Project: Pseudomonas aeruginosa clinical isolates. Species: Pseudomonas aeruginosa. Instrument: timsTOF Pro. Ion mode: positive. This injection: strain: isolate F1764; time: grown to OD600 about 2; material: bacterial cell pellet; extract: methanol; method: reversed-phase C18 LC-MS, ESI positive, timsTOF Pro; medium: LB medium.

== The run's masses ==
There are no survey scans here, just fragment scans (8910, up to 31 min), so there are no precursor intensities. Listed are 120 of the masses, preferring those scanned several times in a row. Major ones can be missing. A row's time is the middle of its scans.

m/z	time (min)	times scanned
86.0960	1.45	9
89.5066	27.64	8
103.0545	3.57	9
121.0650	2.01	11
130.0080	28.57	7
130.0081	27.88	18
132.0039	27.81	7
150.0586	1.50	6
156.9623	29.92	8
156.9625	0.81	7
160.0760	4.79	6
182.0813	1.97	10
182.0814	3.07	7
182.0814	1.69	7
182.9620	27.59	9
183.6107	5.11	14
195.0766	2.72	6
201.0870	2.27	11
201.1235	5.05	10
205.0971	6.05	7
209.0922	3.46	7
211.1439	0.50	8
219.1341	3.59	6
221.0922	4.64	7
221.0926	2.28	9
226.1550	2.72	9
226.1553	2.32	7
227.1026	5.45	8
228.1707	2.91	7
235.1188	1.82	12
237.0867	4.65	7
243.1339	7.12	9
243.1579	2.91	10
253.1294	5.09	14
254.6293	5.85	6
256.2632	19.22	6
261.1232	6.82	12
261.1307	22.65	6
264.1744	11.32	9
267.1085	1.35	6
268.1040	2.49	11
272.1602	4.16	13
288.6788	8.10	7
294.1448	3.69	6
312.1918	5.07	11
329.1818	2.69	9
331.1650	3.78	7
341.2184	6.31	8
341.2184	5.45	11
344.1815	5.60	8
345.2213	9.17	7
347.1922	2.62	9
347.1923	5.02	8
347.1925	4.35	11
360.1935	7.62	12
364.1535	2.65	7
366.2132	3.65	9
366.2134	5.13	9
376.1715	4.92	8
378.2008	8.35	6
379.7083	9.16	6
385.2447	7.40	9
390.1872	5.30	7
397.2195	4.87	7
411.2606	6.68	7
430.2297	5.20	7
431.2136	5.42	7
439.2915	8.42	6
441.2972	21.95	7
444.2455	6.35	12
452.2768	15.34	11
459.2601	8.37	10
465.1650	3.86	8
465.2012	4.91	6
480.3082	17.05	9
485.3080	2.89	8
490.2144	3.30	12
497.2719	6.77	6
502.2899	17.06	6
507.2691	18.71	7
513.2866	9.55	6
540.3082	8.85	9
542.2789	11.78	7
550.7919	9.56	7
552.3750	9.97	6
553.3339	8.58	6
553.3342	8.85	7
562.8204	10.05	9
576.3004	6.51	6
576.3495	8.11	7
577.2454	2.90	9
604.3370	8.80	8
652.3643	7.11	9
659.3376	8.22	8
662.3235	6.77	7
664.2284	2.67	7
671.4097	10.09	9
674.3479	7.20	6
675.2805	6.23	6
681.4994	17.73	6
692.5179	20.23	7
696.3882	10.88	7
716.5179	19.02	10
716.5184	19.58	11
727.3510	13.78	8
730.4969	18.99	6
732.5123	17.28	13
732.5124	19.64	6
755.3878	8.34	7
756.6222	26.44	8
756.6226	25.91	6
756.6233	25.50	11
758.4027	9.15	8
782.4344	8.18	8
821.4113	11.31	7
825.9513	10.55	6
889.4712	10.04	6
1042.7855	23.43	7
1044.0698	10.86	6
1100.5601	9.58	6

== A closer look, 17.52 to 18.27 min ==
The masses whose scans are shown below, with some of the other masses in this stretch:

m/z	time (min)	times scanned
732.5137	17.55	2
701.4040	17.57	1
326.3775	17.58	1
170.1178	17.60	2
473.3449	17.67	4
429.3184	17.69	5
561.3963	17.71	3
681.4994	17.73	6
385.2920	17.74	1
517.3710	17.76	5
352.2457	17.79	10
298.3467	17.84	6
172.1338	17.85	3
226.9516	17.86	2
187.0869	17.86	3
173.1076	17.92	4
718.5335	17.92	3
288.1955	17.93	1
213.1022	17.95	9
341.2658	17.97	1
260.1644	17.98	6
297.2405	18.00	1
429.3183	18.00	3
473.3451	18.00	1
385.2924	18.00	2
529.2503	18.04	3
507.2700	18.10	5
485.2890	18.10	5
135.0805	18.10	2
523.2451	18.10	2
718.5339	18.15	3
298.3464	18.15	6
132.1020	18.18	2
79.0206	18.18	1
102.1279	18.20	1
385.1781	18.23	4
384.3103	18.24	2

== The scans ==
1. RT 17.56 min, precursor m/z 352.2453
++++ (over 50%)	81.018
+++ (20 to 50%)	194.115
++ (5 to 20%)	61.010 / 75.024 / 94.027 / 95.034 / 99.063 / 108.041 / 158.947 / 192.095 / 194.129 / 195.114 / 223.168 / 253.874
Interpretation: Likely formula C18H35NO4 ([M+Na]+, ion C18H35NNaO4+). (p = 0.72).
Ranked candidates for C18H35NO4 [M+Na]+:
  CCCCCCCCC1OOC(CCCCCCCC(N)=O)O1 (in silico), p=19%
  none of these, p=81%
Fragment ions:
  m/z 94.027 C3H5NNaO+
  m/z 95.034 C2H7O4+
  m/z 194.115 C9H17NNaO2+

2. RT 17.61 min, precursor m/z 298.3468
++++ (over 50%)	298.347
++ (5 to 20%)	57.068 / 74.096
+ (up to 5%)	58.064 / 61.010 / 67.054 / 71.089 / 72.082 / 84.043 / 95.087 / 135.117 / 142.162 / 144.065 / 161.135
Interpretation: The ion is C20H44N+. (p = 1.00).
Fragment ions:
  m/z 72.082 C4H10N+
  m/z 74.096 C4H12N+
  m/z 298.347 C20H44N+ precursor

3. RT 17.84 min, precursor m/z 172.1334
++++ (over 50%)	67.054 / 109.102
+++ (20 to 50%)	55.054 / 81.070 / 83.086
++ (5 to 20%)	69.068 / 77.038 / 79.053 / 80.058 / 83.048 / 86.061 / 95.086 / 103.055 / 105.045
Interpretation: The ion is C9H18NO2+. (p = 1.00).
Fragment ions:
  m/z 55.054 C4H7+
  m/z 67.054 C5H7+
  m/z 77.038 C6H5+
  m/z 79.053 C6H7+
  m/z 81.070 C6H9+ (loss of C3H9NO2)
  m/z 83.048 C5H7O+ (loss of C4H11NO)
  m/z 83.086 C6H11+ (loss of C3H7NO2)
  m/z 95.086 C7H11+ (loss of C2H7NO2)
  m/z 109.102 C8H13+ (loss of CH5NO2)

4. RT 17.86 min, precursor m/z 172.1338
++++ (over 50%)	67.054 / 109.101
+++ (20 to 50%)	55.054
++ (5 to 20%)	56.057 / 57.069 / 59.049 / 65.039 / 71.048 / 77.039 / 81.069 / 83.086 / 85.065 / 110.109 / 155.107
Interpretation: The ion is C9H18NO2+. (p = 1.00).
Fragment ions:
  m/z 55.054 C4H7+
  m/z 57.069 C4H9+
  m/z 59.049 C3H7O+
  m/z 65.039 C5H5+
  m/z 67.054 C5H7+
  m/z 77.039 C6H5+
  m/z 81.069 C6H9+ (loss of C3H9NO2)
  m/z 83.086 C6H11+ (loss of C3H7NO2)
  m/z 85.065 C5H9O+ (loss of C4H9NO)
  m/z 109.101 C8H13+ (loss of CH5NO2)
  m/z 155.107 C9H15O2+ (loss of NH3)

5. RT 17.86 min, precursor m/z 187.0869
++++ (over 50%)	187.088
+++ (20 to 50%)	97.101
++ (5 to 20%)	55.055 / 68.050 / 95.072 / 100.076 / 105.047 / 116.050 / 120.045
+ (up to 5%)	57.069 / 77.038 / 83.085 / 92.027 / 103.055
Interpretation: Best ion formula, uncertain: C11H11N2O+. A better scan would help confirm this.

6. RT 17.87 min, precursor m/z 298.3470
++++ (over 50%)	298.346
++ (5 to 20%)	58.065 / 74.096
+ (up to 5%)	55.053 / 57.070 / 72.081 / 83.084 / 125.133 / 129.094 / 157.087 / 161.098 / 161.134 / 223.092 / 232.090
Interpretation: The ion is C20H44N+. (p = 1.00).
Fragment ions:
  m/z 55.053 C4H7+
  m/z 57.070 C4H9+
  m/z 58.065 C3H8N+
  m/z 72.081 C4H10N+
  m/z 74.096 C4H12N+
  m/z 125.133 C9H17+
  m/z 298.346 C20H44N+ precursor

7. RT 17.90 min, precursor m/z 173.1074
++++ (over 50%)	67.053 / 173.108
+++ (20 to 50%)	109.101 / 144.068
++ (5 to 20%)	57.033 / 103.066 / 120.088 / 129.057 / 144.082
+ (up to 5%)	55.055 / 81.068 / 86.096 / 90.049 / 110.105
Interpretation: The ion is C11H13N2+. (p = 0.94).
Fragment ions:
  m/z 55.055 C4H7+
  m/z 67.053 C5H7+
  m/z 129.057 C9H7N+•
  m/z 144.068 C9H8N2+•
  m/z 173.108 C11H13N2+ precursor

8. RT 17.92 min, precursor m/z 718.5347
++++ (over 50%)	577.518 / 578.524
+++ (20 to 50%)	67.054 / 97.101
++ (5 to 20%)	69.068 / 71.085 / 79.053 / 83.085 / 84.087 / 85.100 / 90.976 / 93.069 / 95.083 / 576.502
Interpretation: PE 34:1, C39H76NO8P, [M+H]+; phosphatidylethanolamine by its class-specific fragments.
Fragment ions:
  m/z 67.054 C5H7+
  m/z 71.085 C5H11+
  m/z 83.085 C6H11+
  m/z 93.069 C7H9+
  m/z 97.101 C7H13+
  m/z 577.518 C37H69O4+

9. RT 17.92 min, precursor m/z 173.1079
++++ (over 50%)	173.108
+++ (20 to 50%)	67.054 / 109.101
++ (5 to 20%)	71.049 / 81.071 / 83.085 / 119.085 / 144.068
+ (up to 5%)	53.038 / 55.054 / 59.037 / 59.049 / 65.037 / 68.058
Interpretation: The ion is C11H13N2+.

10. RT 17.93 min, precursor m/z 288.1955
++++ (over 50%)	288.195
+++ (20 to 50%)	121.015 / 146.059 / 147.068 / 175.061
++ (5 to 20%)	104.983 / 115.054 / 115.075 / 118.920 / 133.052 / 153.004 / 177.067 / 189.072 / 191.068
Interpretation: Best ion formula, uncertain: C18H26NO2+.

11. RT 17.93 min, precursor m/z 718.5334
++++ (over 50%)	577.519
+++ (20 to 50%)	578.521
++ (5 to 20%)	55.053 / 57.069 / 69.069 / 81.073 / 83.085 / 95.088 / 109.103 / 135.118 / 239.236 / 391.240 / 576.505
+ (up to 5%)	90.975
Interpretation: Level 3: PE 34:1 | C39H76NO8P | [M+H]+. Only the total of carbons and double bonds is known.
Fragment ions:
  m/z 55.053 C4H7+
  m/z 83.085 C6H11+
  m/z 239.236 C16H31O+
  m/z 577.519 C37H69O4+

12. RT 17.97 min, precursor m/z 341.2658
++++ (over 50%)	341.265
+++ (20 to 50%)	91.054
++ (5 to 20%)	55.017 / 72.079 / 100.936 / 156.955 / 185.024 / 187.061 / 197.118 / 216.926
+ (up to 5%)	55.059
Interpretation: By mass alone: 91.054 C7H7+, 55.017 C3H3O+. Often a marker: 91.054 (benzyl or tropylium); isomers are possible. No confident formula. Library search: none.

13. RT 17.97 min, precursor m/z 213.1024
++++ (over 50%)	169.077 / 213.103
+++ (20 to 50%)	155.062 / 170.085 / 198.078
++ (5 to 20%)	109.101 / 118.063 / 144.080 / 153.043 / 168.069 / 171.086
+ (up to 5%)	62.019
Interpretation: Level 3: C13H12N2O | [M+H]+ | Harmine or isomer | COc1ccc2c(c1)[nH]c1c(C)nccc12.
Fragment ions:
  m/z 168.069 C11H8N2+•
  m/z 169.077 C11H9N2+ (loss of C2H4O)
  m/z 170.085 C11H10N2+•
  m/z 198.078 C12H10N2O+•
  m/z 213.103 C13H13N2O+ precursor

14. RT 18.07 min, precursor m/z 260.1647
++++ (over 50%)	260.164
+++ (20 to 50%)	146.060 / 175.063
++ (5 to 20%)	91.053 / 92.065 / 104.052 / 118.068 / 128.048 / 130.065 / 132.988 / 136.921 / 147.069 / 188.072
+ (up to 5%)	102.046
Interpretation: Formula C16H21NO2, ion [M+H]+. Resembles 2-heptyl-3-hydroxy-4(1H)-Quinolone (CCCCCCCc1[nH]c2ccccc2c(=O)c1O) but not peak for peak; possibly an isomer.
Fragment ions:
  m/z 130.065 C9H8N+
  m/z 146.060 C9H8NO+
  m/z 147.069 C9H9NO+•
  m/z 175.063 C10H9NO2+•
  m/z 188.072 C11H10NO2+ (loss of C5H12)
  m/z 260.164 C16H22NO2+ precursor

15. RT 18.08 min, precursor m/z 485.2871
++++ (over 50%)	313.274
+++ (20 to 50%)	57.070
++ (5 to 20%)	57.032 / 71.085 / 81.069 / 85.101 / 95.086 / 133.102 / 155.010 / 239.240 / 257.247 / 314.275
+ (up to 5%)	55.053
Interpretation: [M+H]+ of LPG 16:0, C22H45O9P. (p = 0.90).
Fragment ions:
  m/z 57.070 C4H9+
  m/z 71.085 C5H11+
  m/z 81.069 C6H9+
  m/z 85.101 C6H13+
  m/z 95.086 C7H11+
  m/z 133.102 C10H13+
  m/z 155.010 C3H8O5P+
  m/z 257.247 C16H33O2+
  m/z 313.274 C19H37O3+

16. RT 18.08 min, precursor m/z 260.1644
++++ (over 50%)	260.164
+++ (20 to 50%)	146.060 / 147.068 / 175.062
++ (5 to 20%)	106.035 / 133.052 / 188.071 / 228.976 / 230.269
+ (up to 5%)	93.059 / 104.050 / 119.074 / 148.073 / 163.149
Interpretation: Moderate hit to 2-heptyl-3-hydroxy-4(1H)-Quinolone, CCCCCCCc1[nH]c2ccccc2c(=O)c1O; C16H21NO2 as [M+H]+. The formula is firmer than the structure.
Fragment ions:
  m/z 104.050 C7H6N+
  m/z 119.074 C8H9N+•
  m/z 133.052 C8H7NO+•
  m/z 146.060 C9H8NO+
  m/z 147.068 C9H9NO+•
  m/z 175.062 C10H9NO2+•
  m/z 188.071 C11H10NO2+ (loss of C5H12)
  m/z 260.164 C16H22NO2+ precursor

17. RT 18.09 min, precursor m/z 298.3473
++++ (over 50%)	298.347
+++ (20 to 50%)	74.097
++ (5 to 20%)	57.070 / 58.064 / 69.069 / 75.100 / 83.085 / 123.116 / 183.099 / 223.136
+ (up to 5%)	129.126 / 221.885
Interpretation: The ion is C20H44N+. (p = 1.00).
Fragment ions:
  m/z 57.070 C4H9+
  m/z 58.064 C3H8N+
  m/z 74.097 C4H12N+
  m/z 83.085 C6H11+
  m/z 298.347 C20H44N+ precursor

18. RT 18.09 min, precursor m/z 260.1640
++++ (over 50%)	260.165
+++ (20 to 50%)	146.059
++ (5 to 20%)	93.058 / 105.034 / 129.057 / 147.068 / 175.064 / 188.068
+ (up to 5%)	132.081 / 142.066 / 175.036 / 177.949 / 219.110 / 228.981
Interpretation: Level 3: C16H21NO2 | [M+H]+ | 2-heptyl-3-hydroxy-4(1H)-Quinolone or isomer | CCCCCCCc1[nH]c2ccccc2c(=O)c1O.
Fragment ions:
  m/z 93.058 C6H7N+•
  m/z 105.034 C7H5O+
  m/z 129.057 C9H7N+•
  m/z 132.081 C9H10N+
  m/z 146.059 C9H8NO+
  m/z 147.068 C9H9NO+•
  m/z 175.064 C10H9NO2+•
  m/z 260.165 C16H22NO2+ precursor

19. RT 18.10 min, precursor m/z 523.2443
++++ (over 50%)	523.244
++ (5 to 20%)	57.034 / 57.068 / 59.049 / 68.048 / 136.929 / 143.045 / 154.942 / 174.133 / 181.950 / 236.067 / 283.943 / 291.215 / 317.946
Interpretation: Appears at about the same time as scan 15, and together they fit one molecule, C22H45O9P, as [M+H]+ there and [M+K]+ here. The ion is then C22H45KO9P+.

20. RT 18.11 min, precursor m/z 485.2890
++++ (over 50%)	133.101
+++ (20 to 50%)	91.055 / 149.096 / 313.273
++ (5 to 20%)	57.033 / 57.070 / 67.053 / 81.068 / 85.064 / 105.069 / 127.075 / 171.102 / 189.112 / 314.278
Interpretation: Tentatively the lipid LPG 16:0 (C22H45O9P, [M+H]+). A better scan would help confirm this. (p = 0.68).
Fragment ions:
  m/z 57.033 C3H5O+
  m/z 57.070 C4H9+
  m/z 67.053 C5H7+
  m/z 85.064 C5H9O+
  m/z 91.055 C7H7+
  m/z 105.069 C8H9+
  m/z 127.075 C7H11O2+
  m/z 133.101 C10H13+
  m/z 149.096 C10H13O+
  m/z 171.102 C9H15O3+
  m/z 189.112 C9H17O4+
  m/z 313.273 C19H37O3+

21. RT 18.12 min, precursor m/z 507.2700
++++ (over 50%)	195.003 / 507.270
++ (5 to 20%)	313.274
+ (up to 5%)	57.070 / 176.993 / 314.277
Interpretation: Appears at about the same time as scan 15, and together they fit one molecule, C22H45O9P, as [M+H]+ there and [M+Na]+ here. Likely the lipid LPG 16:0 (C22H45O9P, [M+Na]+). (p = 0.86).
Fragment ions:
  m/z 57.070 C4H9+
  m/z 195.003 C3H9NaO6P+
  m/z 313.274 C19H37O3+
  m/z 507.270 C22H45NaO9P+ precursor

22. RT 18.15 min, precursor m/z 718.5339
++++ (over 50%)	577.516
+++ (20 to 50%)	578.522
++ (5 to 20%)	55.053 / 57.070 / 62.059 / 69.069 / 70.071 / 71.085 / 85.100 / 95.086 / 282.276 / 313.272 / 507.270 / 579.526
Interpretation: PE 34:1, C39H76NO8P, [M+H]+; phosphatidylethanolamine by its class-specific fragments.
Fragment ions:
  m/z 55.053 C4H7+
  m/z 57.070 C4H9+
  m/z 69.069 C5H9+
  m/z 71.085 C5H11+
  m/z 95.086 C7H11+
  m/z 577.516 C37H69O4+

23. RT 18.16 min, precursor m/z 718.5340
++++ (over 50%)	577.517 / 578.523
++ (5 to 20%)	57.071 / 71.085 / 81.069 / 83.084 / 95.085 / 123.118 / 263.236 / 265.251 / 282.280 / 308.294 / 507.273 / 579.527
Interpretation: phosphatidylethanolamine; PE 34:1; C39H76NO8P; [M+H]+.
Fragment ions:
  m/z 57.071 C4H9+
  m/z 71.085 C5H11+
  m/z 81.069 C6H9+
  m/z 95.085 C7H11+
  m/z 123.118 C9H15+
  m/z 263.236 C18H31O+
  m/z 265.251 C18H33O+
  m/z 282.280 C18H36NO+
  m/z 308.294 C20H38NO+
  m/z 577.517 C37H69O4+

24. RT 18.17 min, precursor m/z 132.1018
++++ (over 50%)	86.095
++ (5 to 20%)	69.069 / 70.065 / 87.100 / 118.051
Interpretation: Likely formula C6H13NO2 ([M+H]+, ion C6H14NO2+).

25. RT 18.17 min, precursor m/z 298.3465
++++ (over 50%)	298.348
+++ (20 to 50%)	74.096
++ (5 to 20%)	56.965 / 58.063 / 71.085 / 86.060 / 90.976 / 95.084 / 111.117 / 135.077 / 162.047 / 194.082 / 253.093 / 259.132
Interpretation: The ion is C20H44N+.

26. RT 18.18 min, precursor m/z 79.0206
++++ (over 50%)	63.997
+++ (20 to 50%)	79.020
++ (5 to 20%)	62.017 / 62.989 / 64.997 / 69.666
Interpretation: Likely Dimethyl sulfoxide, C[S+](C)[O-] (C2H6OS, [M+H]+). A better scan would help confirm this. (p = 0.84).
Ranked candidates for C2H6OS [M+H]+:
  Dimethyl sulfoxide, C[S+](C)[O-], p=84%
  none of these, p=16%

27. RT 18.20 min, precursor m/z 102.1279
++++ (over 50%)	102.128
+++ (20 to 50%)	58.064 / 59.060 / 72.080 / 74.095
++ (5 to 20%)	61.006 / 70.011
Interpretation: The ion is C6H16N+. A better scan would help confirm this.

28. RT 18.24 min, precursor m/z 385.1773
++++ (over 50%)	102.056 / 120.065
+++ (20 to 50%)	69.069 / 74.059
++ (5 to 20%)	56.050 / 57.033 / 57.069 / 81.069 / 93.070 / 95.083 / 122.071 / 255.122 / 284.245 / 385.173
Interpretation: By mass alone: 122.071 C6H8N3+, 120.065 C4H10NO3+, 93.070 C7H9+, 81.069 C6H9+, 57.033 C3H5O+, 56.050 C3H6N+. No confident formula. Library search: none.

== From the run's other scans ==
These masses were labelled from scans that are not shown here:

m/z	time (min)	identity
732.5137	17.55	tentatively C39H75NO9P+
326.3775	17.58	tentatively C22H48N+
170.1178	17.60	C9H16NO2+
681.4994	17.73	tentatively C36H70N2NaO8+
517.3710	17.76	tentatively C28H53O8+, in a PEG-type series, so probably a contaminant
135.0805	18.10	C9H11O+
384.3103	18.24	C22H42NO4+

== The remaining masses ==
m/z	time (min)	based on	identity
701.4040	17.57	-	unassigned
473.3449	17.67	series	likely an ethoxylated polymer, one of a series 44.026 Da apart in neutral mass
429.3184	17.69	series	likely an ethoxylated polymer, one of a series 44.026 Da apart in neutral mass
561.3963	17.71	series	likely an ethoxylated polymer, one of a series 44.026 Da apart in neutral mass
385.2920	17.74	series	likely an ethoxylated polymer, one of a series 44.026 Da apart in neutral mass
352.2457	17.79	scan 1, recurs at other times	probably C18H35NO4 [M+Na]+ (perhaps background, or a peak's tail)
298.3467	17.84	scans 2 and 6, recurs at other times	C20H44N+ (perhaps background, or a peak's tail)
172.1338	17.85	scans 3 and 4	C9H18NO2+
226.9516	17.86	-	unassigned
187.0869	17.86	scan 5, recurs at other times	tentatively C11H11N2O+ (perhaps background, or a peak's tail)
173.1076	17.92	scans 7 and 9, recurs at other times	C11H13N2+ (perhaps background, or a peak's tail)
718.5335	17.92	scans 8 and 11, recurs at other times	PE 34:1, C39H76NO8P [M+H]+ (perhaps background, or a peak's tail)
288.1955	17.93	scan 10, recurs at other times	tentatively C18H26NO2+ (perhaps background, or a peak's tail)
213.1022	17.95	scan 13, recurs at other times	tentatively Harmine or an isomer, C13H12N2O [M+H]+ (perhaps background, or a peak's tail)
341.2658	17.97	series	likely an ethoxylated polymer, one of a series 44.026 Da apart in neutral mass
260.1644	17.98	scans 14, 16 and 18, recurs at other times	tentatively 2-heptyl-3-hydroxy-4(1H)-Quinolone or an isomer, C16H21NO2 [M+H]+ (perhaps background, or a peak's tail)
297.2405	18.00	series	likely an ethoxylated polymer, one of a series 44.026 Da apart in neutral mass
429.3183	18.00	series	likely an ethoxylated polymer, one of a series 44.026 Da apart in neutral mass
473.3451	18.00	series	likely an ethoxylated polymer, one of a series 44.026 Da apart in neutral mass
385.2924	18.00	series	likely an ethoxylated polymer, one of a series 44.026 Da apart in neutral mass
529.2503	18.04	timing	probably [M+2Na-H]+ of the molecule that gives 485.2890 (LPG 16:0), though it lies in a PEG-type series
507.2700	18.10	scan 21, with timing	probably [M+Na]+ of the molecule that gives 485.2890 (LPG 16:0), though it lies in a PEG-type series
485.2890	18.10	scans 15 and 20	LPG 16:0, C22H45O9P [M+H]+, though it lies in a PEG-type series
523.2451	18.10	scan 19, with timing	probably [M+K]+ of the molecule that gives 485.2890 (LPG 16:0), though it lies in a PEG-type series
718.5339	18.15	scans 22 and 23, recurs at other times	PE 34:1, C39H76NO8P [M+H]+ (perhaps background, or a peak's tail)
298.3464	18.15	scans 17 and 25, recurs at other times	C20H44N+ (perhaps background, or a peak's tail)
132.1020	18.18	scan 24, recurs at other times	probably C6H13NO2 [M+H]+ (perhaps background, or a peak's tail)
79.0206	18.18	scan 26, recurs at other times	likely Dimethyl sulfoxide, C2H6OS [M+H]+, usually a lab contaminant (perhaps background, or a peak's tail)
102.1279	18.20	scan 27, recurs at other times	probably C6H16N+ (perhaps background, or a peak's tail)
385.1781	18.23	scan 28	unassigned

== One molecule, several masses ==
- At 18.10 min, 4 masses probably come from one molecule, LPG 16:0 (C22H45O9P), though it lies in a PEG-type series: 485.2890 [M+H]+, 507.2700 [M+Na]+, 523.2451 [M+K]+ and 529.2503 [M+2Na-H]+.